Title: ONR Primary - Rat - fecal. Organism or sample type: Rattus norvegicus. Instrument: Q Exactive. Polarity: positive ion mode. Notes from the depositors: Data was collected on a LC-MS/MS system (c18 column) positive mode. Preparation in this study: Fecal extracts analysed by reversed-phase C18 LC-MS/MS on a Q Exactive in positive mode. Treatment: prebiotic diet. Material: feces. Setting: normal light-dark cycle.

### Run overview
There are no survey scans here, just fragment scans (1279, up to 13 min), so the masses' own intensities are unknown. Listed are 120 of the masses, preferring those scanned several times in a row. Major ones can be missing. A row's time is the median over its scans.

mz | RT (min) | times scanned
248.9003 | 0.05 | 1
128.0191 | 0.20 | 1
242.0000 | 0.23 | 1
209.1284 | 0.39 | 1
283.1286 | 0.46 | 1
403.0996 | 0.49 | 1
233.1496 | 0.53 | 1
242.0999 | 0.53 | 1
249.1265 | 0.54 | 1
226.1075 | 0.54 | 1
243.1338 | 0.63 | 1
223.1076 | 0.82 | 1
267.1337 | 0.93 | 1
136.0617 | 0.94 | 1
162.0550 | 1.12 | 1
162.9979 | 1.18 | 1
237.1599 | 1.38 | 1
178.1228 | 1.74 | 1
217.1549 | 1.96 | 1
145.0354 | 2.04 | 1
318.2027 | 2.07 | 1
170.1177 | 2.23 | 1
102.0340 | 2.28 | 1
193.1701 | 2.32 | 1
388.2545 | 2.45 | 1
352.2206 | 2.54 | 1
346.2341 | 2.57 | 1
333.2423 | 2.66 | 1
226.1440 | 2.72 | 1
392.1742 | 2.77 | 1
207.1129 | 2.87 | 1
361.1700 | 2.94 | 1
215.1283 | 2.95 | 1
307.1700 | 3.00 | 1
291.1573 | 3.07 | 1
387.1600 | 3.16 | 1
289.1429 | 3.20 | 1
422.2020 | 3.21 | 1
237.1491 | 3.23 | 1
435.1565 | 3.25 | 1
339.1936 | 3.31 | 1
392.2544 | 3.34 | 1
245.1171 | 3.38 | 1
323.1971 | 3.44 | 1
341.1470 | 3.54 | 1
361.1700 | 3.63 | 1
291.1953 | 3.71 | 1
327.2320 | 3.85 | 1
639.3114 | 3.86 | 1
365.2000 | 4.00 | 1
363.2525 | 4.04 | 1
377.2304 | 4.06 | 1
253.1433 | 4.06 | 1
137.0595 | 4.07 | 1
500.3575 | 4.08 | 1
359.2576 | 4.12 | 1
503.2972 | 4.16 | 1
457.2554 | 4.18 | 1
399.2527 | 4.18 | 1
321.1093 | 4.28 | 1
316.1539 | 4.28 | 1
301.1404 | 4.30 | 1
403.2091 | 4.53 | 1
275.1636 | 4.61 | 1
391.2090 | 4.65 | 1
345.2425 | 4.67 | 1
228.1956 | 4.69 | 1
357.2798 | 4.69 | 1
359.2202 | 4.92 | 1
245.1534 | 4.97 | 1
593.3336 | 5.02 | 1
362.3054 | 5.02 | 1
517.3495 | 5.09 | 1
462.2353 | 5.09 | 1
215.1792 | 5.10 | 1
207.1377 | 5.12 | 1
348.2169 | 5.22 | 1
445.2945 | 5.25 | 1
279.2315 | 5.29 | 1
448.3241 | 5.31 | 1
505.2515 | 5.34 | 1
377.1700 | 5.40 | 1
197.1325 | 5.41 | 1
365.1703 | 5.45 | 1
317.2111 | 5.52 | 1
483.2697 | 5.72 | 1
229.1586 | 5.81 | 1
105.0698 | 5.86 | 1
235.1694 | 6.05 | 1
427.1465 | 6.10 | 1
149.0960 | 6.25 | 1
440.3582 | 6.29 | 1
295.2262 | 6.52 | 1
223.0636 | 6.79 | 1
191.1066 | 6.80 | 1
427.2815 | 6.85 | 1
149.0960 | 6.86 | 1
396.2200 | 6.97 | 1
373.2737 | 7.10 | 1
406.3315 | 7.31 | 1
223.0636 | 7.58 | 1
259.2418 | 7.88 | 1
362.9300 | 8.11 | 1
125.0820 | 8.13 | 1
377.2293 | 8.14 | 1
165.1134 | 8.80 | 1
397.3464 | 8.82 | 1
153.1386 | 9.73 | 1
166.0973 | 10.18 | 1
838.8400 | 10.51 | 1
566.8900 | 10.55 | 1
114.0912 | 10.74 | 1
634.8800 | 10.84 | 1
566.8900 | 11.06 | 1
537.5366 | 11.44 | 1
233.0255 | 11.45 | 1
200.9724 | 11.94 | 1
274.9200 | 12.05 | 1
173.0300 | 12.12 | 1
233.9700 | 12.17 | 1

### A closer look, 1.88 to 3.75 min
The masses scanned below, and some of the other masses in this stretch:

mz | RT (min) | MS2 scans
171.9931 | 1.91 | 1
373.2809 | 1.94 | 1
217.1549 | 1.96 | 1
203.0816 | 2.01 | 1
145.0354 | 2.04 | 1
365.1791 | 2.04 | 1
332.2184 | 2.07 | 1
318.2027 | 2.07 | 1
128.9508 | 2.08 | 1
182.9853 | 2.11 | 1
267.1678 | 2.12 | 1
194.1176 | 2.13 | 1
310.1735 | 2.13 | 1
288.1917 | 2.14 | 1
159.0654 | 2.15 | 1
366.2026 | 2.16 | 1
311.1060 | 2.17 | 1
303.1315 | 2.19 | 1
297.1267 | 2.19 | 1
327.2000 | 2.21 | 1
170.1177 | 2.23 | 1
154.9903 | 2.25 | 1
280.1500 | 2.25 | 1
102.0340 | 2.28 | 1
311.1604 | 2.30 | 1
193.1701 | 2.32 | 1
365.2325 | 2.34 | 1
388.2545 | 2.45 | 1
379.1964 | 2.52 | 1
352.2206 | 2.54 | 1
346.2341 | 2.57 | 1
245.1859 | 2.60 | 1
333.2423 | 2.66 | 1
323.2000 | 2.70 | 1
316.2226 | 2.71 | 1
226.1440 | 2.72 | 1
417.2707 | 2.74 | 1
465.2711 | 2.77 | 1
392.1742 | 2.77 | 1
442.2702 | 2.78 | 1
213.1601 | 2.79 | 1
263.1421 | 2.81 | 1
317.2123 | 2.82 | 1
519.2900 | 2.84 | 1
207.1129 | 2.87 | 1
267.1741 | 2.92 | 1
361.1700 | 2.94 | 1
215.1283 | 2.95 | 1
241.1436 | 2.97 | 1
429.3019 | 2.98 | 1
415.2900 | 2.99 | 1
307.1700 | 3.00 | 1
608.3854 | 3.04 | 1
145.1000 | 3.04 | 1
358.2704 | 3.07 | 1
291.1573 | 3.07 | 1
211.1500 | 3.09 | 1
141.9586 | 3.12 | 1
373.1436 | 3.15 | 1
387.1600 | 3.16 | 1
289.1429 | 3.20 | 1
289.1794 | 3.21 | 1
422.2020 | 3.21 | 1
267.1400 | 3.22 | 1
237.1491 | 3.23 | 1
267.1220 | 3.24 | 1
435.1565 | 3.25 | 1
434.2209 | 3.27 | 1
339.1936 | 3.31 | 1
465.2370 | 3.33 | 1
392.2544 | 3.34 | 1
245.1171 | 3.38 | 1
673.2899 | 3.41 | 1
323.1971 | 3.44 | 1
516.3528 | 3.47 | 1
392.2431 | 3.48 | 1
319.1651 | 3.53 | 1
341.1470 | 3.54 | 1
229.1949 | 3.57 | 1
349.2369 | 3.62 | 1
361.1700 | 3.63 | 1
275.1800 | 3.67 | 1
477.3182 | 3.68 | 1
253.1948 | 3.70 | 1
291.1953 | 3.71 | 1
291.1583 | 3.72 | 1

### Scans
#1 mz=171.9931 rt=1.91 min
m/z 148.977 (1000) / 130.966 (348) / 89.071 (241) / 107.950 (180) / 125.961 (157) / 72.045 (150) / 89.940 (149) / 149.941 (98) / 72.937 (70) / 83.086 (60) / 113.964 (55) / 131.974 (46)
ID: Reads as inorganic or metal-containing ion.

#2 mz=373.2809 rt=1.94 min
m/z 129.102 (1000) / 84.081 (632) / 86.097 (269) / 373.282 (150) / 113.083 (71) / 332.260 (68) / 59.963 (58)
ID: [M+H]+ of C18H36N4O4; a weak lead is Leu-Lys-Leu, CC(C)CC(N)C(=O)NC(CCCCN)C(=O)NC(CC(C)C)C(=O)O or something close to it. Class: Polypeptides.
Assigned peaks: 84.081 C5H10N+; 86.097 C5H12N+; 129.102 C6H13N2O+; 373.282 C18H37N4O4+ precursor

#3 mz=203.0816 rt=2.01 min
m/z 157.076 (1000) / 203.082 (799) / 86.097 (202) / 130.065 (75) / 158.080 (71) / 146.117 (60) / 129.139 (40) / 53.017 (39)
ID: C11H11N2O2+; most likely C11H10N2O2 as [M+H]+. No structure assigned. This scan alone may not settle the call.
Assigned peaks: 130.065 C9H8N+ (loss of C2H3NO2); 157.076 C10H9N2+ (loss of CH2O2); 203.082 C11H11N2O2+ precursor

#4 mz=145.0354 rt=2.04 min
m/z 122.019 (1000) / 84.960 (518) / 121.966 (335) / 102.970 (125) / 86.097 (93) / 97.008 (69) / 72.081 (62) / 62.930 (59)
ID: No formula scored well. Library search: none.

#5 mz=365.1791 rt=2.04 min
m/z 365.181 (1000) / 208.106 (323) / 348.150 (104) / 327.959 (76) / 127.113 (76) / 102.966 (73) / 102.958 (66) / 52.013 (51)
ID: Ion formula probably C15H26N4NaO5+. This scan alone may not settle the call.

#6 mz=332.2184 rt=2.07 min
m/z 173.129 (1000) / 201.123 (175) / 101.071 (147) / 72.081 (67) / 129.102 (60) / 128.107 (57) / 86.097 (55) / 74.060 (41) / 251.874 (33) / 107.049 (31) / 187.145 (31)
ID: C15H30N3O5+; most likely C15H29N3O5 as [M+H]+. No structure assigned. Class: Carboxylic acids and derivatives.
Assigned peaks: 72.081 C4H10N+; 74.060 C3H8NO+; 86.097 C5H12N+; 101.071 C4H9N2O+; 128.107 C7H14NO+; 129.102 C6H13N2O+; 173.129 C8H17N2O2+ (loss of C7H13NO3); 201.123 C9H17N2O3+ (loss of C6H13NO2)
Ranked candidates for C15H29N3O5 [M+H]+: Thr-Val-Leu, CC(C)CC(NC(=O)C(NC(=O)C(N)C(C)O)C(C)C)C(=O)O, p=0.21; Thr-Val-Ile, CCC(C)C(NC(=O)C(NC(=O)C(N)C(C)O)C(C)C)C(=O)O, p=0.09; not listed, p=0.70

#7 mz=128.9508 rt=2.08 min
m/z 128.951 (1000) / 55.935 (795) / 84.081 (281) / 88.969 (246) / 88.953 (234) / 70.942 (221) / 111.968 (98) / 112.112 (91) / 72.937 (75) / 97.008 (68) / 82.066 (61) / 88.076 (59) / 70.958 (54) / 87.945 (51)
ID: Reads as inorganic or metal-containing ion.

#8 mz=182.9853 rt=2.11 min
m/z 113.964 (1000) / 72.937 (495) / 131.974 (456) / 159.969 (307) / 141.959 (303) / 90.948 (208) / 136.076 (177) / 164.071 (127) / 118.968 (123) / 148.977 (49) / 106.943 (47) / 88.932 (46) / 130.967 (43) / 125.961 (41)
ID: Reads as inorganic or metal-containing ion.

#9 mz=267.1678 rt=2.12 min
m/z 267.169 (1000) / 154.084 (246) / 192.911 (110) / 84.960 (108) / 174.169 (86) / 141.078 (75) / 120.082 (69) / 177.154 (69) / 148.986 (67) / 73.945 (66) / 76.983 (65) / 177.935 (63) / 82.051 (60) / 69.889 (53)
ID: Ion formula probably C12H24N2NaO3+. This scan alone may not settle the call.

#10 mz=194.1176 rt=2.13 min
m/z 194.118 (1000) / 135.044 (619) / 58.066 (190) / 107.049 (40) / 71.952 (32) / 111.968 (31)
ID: [M]+ of C11H16NO2; a weak lead is (4-carboxyphenyl)methyl-trimethylazanium, C[N+](C)(C)Cc1ccc(C(=O)O)cc1 or something close to it.
Assigned peaks: 58.066 C3H8N+ (loss of C8H8O2); 107.049 C7H7O+ (loss of C4H9NO); 135.044 C8H7O2+ (loss of C3H9N); 194.118 C11H16NO2+ precursor
Ranked candidates for C11H16NO2 [M]+: (4-carboxyphenyl)methyl-trimethylazanium, C[N+](C)(C)Cc1ccc(C(=O)O)cc1, p=0.48; (3-carboxyphenyl)methyl-trimethylazanium, C[N+](C)(C)Cc1cccc(C(=O)O)c1, p=0.06; not listed, p=0.46

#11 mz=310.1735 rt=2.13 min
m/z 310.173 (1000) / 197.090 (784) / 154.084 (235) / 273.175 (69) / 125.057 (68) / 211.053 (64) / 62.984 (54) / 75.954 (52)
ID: Ion formula probably C13H25N3NaO4+.
Assigned peaks: 62.984 C2NaO+; 154.084 C6H13NNaO2+ (loss of C7H12N2O2); 197.090 C7H14N2NaO3+ (loss of C6H11NO); 310.173 C13H25N3NaO4+ precursor

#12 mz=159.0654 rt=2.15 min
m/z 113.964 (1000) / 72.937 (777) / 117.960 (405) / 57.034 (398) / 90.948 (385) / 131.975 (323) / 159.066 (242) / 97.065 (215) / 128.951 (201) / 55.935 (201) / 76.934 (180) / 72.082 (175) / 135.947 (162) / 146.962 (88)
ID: Small ions: 97.065 C6H9O+, 57.034 C3H5O+. No formula scored well. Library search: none.

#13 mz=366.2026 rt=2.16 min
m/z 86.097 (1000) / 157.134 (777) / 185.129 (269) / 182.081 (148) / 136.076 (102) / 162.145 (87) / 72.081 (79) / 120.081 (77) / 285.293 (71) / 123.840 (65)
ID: C18H28N3O5+; most likely C18H27N3O5 as [M+H]+. No structure assigned. Class: Polypeptides.
Assigned peaks: 72.081 C4H10N+; 86.097 C5H12N+; 120.081 C8H10N+; 136.076 C8H10NO+; 157.134 C8H17N2O+; 182.081 C9H12NO3+ (loss of C9H16N2O2); 185.129 C9H17N2O2+ (loss of C9H11NO3)
Ranked candidates for C18H27N3O5 [M+H]+: Ile-Ala-Tyr, CCC(C)C(N)C(=O)NC(C)C(=O)NC(Cc1ccc(O)cc1)C(=O)O, p=0.17; Ala-Ile-Tyr, CCC(C)C(NC(=O)C(C)N)C(=O)NC(Cc1ccc(O)cc1)C(=O)O, p=0.10; Leu-Ala-Tyr, CC(C)CC(N)C(=O)NC(C)C(=O)NC(Cc1ccc(O)cc1)C(=O)O, p=0.06; not listed, p=0.67

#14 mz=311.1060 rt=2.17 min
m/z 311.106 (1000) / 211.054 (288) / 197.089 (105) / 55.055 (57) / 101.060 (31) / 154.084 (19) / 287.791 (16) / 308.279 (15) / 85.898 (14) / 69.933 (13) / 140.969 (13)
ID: Small ions: 101.060 C5H9O2+, 55.055 C4H7+. No formula scored well. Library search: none.

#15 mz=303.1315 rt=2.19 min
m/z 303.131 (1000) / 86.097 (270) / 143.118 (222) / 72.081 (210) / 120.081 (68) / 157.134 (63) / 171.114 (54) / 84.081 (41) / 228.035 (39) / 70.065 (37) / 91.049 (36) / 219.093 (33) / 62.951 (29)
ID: Likely Tyrosyl-Valine, CC(C)C(NC(=O)C(N)Cc1ccc(O)cc1)C(=O)O or a close isomer (C14H20N2O4, [M+Na]+). This ion alone may not settle the call.
Assigned peaks: 70.065 C4H8N+; 72.081 C4H10N+; 84.081 C5H10N+; 86.097 C5H12N+; 120.081 C8H10N+ (loss of C6H10NNaO4); 143.118 C7H15N2O+ (loss of C7H5NaO3); 157.134 C8H17N2O+ (loss of C6H3NaO3); 303.131 C14H20N2NaO4+ precursor

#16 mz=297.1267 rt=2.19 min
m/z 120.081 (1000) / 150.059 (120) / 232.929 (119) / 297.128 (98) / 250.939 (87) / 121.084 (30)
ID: Likely H-Phe-Met-OH, CSCCC(NC(=O)C(N)Cc1ccccc1)C(=O)O or a close isomer (C14H20N2O3S, [M+H]+). Class: Carboxylic acids and derivatives.
Assigned peaks: 120.081 C8H10N+ (loss of C6H11NO3S); 150.059 C5H12NO2S+ (loss of C9H9NO); 297.128 C14H21N2O3S+ precursor

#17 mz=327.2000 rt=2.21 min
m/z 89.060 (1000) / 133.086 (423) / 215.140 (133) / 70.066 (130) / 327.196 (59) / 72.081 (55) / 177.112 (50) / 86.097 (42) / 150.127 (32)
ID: Small ions: 133.086 C6H13O3+, 89.060 C4H9O2+, 72.081 C4H10N+, 70.066 C4H8N+. Possible markers: 133.086 (polyethylene glycol unit), 89.060 (polyethylene glycol unit). No formula scored well. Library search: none.

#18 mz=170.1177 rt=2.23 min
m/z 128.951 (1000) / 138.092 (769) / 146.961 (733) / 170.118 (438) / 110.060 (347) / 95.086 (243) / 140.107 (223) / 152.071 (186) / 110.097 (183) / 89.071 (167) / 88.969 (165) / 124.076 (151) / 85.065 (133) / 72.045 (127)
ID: C9H16NO2+; most likely C9H15NO2 as [M+H]+. No structure assigned.

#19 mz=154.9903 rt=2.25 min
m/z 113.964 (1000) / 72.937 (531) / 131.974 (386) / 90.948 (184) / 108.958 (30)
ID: Reads as inorganic or metal-containing ion.

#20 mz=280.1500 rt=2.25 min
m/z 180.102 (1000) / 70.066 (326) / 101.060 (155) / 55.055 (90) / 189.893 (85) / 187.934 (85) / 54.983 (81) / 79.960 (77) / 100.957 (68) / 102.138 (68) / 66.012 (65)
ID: Small ions: 101.060 C5H9O2+, 70.066 C4H8N+, 55.055 C4H7+. Possible markers: 70.066 (proline immonium). No formula scored well. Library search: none.

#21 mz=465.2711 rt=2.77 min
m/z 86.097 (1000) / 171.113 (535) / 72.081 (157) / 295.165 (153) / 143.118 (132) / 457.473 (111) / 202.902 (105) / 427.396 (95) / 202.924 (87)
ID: C23H37N4O6+; most likely C23H36N4O6 as [M+H]+. No structure assigned. Class: Polypeptides. This scan alone may not settle the call.
Assigned peaks: 72.081 C4H10N+; 86.097 C5H12N+; 143.118 C7H15N2O+; 171.113 C8H15N2O2+; 295.165 C15H23N2O4+ (loss of C8H14N2O2)

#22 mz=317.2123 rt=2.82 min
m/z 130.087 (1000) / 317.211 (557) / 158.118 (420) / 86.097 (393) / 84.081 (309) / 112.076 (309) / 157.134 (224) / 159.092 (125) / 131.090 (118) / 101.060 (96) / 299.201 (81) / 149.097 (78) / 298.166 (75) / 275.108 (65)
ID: Small ions: 157.134 C8H17N2O+, 149.097 C10H13O+, 112.076 C6H10NO+, 101.060 C5H9O2+, 86.097 C5H12N+, 84.081 C5H10N+. Possible markers: 86.097 (leucine or isoleucine immonium), 84.081 (lysine or pipecolate immonium). No formula scored well. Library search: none.

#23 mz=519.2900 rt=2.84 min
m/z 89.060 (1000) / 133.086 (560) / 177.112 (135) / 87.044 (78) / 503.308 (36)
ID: Small ions: 133.086 C6H13O3+, 89.060 C4H9O2+, 87.044 C4H7O2+. Possible markers: 133.086 (polyethylene glycol unit), 89.060 (polyethylene glycol unit). Candidate ion formulas, none certain: C24H43N2O10+, score 0.29; C26H48O6PS+, score 0.11. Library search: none.

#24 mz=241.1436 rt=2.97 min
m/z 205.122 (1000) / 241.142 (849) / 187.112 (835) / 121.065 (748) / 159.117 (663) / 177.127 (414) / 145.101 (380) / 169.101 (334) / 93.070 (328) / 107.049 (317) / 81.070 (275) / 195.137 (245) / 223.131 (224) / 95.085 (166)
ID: C13H21O4+; most likely C13H20O4 as [M+H]+. No structure assigned.
Assigned peaks: 81.070 C6H9+ (loss of C7H12O4); 93.070 C7H9+ (loss of C6H12O4); 95.085 C7H11+ (loss of C6H10O4); 107.049 C7H7O+ (loss of C6H14O3); 121.065 C8H9O+ (loss of C5H12O3); 145.101 C11H13+; 159.117 C12H15+; 169.101 C13H13+; 177.127 C12H17O+ (loss of CH2O2 + H2O); 187.112 C13H15O+ (loss of 3 H2O); 205.122 C13H17O2+ (loss of 2 H2O); 241.142 C13H21O4+ precursor

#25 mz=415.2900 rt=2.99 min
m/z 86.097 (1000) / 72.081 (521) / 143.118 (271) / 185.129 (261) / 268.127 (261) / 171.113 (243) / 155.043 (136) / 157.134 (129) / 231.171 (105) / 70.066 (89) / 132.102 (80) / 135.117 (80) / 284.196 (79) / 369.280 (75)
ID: C20H39N4O5+; most likely C20H38N4O5 as [M+H]+. No structure assigned.
Assigned peaks: 70.066 C4H8N+; 72.081 C4H10N+; 86.097 C5H12N+; 132.102 C6H14NO2+; 135.117 C10H15+; 143.118 C7H15N2O+; 157.134 C8H17N2O+; 171.113 C8H15N2O2+; 185.129 C9H17N2O2+; 231.171 C11H23N2O3+ (loss of C9H16N2O2); 284.196 C14H26N3O3+ (loss of C6H13NO2)

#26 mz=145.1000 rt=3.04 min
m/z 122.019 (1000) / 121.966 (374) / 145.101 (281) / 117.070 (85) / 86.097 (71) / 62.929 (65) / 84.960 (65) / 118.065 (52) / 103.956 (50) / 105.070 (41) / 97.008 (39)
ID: Small ions: 117.070 C9H9+. No formula scored well. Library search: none.

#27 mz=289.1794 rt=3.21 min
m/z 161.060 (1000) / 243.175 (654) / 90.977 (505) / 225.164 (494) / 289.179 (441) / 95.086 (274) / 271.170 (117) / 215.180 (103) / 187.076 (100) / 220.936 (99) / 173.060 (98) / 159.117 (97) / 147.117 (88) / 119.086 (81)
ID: Ion formula C18H25O3+; adduct and structure open.
Assigned peaks: 95.086 C7H11+ (loss of C11H14O3); 119.086 C9H11+ (loss of C9H14O3); 147.117 C11H15+ (loss of C7H10O3); 159.117 C12H15+ (loss of C6H10O3); 161.060 C10H9O2+ (loss of C8H16O); 173.060 C11H9O2+ (loss of C7H16O); 187.076 C12H11O2+ (loss of C6H14O); 215.180 C16H23+ (loss of C2H2O3); 225.164 C17H21+ (loss of CH2O2 + H2O); 243.175 C17H23O+ (loss of CH2O2); 271.170 C18H23O2+ (loss of H2O); 289.179 C18H25O3+ precursor

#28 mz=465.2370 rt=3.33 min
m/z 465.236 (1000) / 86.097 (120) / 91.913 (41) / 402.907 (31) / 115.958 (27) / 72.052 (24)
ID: Ion formula probably C25H34N2NaO5+. This ion alone may not settle the call.

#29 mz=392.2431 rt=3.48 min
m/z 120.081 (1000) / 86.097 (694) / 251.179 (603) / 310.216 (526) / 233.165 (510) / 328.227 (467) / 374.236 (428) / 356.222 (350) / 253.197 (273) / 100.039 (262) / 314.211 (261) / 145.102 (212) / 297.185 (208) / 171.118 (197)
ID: Ion formula probably C22H34NO5+.
Assigned peaks: 86.097 C5H12N+; 100.039 C4H6NO2+; 120.081 C8H10N+; 145.102 C11H13+; 171.118 C13H15+; 251.179 C19H23+; 297.185 C20H25O2+; 310.216 C21H28NO+; 314.211 C20H28NO2+ (loss of C2H6O3); 328.227 C21H30NO2+ (loss of CH2O2 + H2O); 356.222 C22H30NO3+ (loss of 2 H2O)

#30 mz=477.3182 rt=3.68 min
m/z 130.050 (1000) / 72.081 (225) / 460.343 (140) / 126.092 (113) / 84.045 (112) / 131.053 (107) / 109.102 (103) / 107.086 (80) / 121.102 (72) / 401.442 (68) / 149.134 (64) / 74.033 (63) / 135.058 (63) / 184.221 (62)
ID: Small ions: 130.050 C5H8NO3+, 126.092 C7H12NO+, 121.102 C9H13+, 109.102 C8H13+, 107.086 C8H11+, 84.045 C4H6NO+, 72.081 C4H10N+. No formula scored well. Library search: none.

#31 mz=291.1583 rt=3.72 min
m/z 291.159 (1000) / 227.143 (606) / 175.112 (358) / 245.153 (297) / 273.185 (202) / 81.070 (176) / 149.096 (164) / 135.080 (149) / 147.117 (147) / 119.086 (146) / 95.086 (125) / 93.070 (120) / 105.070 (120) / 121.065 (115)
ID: Ion formula probably C17H23O4+.
Assigned peaks: 81.070 C6H9+; 93.070 C7H9+ (loss of C10H14O4); 95.086 C7H11+ (loss of C10H12O4); 105.070 C8H9+ (loss of C9H14O4); 119.086 C9H11+ (loss of C8H12O4); 121.065 C8H9O+ (loss of C9H14O3); 135.080 C9H11O+ (loss of C8H12O3); 147.117 C11H15+ (loss of C6H8O4); 149.096 C10H13O+ (loss of C7H10O3); 175.112 C12H15O+ (loss of C5H8O3); 227.143 C16H19O+ (loss of CH2O2 + H2O); 245.153 C16H21O2+ (loss of CH2O2); 291.159 C17H23O4+ precursor

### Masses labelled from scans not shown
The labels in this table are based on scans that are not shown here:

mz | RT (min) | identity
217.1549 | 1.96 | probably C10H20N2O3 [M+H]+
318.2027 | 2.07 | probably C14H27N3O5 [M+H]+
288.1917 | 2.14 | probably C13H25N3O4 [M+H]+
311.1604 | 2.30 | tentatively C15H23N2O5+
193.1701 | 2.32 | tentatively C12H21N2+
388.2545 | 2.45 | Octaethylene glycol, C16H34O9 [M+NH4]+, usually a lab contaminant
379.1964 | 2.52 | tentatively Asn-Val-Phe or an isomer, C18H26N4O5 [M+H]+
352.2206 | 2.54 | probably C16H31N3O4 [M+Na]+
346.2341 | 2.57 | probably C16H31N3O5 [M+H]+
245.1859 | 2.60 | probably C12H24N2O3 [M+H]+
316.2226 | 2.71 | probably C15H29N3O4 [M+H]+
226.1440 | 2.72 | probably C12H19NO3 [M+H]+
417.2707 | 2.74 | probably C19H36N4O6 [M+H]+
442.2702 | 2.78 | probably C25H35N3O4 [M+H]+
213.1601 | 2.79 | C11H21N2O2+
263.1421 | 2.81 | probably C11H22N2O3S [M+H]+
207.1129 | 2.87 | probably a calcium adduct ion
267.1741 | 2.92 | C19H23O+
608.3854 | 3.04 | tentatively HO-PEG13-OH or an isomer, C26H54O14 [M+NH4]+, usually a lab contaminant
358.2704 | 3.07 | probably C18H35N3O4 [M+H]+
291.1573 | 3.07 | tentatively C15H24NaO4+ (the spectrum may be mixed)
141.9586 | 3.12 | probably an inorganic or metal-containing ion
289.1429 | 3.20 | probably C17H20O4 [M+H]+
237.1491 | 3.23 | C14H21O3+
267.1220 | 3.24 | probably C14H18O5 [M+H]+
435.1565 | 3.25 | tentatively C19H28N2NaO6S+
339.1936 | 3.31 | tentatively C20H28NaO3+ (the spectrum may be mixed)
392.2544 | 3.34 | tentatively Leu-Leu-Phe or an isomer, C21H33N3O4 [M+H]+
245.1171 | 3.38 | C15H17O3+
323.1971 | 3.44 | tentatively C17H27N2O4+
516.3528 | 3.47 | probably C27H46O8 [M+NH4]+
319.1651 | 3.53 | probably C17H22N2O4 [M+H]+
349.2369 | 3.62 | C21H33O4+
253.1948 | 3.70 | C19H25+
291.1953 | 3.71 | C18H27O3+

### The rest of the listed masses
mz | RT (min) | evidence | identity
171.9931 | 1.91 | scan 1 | probably an inorganic or metal-containing ion
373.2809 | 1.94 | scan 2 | tentatively Leu-Lys-Leu or an isomer, C18H36N4O4 [M+H]+
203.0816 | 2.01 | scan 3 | probably C11H10N2O2 [M+H]+
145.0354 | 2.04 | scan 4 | not assigned
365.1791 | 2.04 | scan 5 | tentatively C15H26N4NaO5+
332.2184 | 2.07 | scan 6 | probably C15H29N3O5 [M+H]+
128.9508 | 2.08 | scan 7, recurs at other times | probably an inorganic or metal-containing ion (perhaps background, or a peak's tail)
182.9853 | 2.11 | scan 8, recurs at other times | probably an inorganic or metal-containing ion (perhaps background, or a peak's tail)
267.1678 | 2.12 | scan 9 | tentatively C12H24N2NaO3+
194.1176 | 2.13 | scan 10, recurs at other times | tentatively (4-carboxyphenyl)methyl-trimethylazanium or an isomer, C11H16NO2 [M]+, usually a lab contaminant (perhaps background, or a peak's tail)
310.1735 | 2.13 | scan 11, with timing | probably [M+Na]+ of the molecule that gives 288.1917 (C13H25N3O4)
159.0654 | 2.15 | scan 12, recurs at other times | not assigned (perhaps background, or a peak's tail)
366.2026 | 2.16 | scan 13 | probably C18H27N3O5 [M+H]+
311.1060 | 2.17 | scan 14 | not assigned
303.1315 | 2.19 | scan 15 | likely Tyrosyl-Valine or an isomer, C14H20N2O4 [M+Na]+
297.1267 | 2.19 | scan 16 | likely H-Phe-Met-OH or an isomer, C14H20N2O3S [M+H]+
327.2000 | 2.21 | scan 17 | not assigned
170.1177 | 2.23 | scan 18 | probably C9H15NO2 [M+H]+
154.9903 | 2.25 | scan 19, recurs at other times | probably an inorganic or metal-containing ion (perhaps background, or a peak's tail)
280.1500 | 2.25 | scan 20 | not assigned
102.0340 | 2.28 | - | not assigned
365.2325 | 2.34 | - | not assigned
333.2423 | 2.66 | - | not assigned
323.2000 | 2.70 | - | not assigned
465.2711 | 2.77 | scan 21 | probably C23H36N4O6 [M+H]+
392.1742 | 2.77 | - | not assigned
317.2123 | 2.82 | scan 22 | not assigned
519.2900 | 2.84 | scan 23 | not assigned
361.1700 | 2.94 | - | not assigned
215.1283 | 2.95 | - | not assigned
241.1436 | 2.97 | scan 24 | probably C13H20O4 [M+H]+
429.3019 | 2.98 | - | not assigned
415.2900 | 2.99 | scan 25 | probably C20H38N4O5 [M+H]+
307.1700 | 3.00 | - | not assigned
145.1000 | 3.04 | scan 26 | not assigned
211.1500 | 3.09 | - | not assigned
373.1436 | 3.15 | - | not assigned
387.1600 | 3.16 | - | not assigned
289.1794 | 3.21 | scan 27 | C18H25O3+
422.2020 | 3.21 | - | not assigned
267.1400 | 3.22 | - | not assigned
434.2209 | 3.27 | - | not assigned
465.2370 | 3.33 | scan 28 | tentatively C25H34N2NaO5+
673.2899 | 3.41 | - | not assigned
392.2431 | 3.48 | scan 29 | tentatively C22H34NO5+
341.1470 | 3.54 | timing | probably [M+Na]+ of the molecule that gives 319.1651 (C17H22N2O4)
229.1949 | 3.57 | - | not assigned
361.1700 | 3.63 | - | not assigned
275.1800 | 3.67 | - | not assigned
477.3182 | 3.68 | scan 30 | not assigned
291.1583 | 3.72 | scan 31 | tentatively C17H23O4+

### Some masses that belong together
- At 2.14 min, 2 masses probably come from one molecule, C13H25N3O4: 288.1917 [M+H]+ and 310.1735 [M+Na]+.
- At 3.53 min, 2 masses probably come from one molecule, C17H22N2O4: 319.1651 [M+H]+ and 341.1470 [M+Na]+.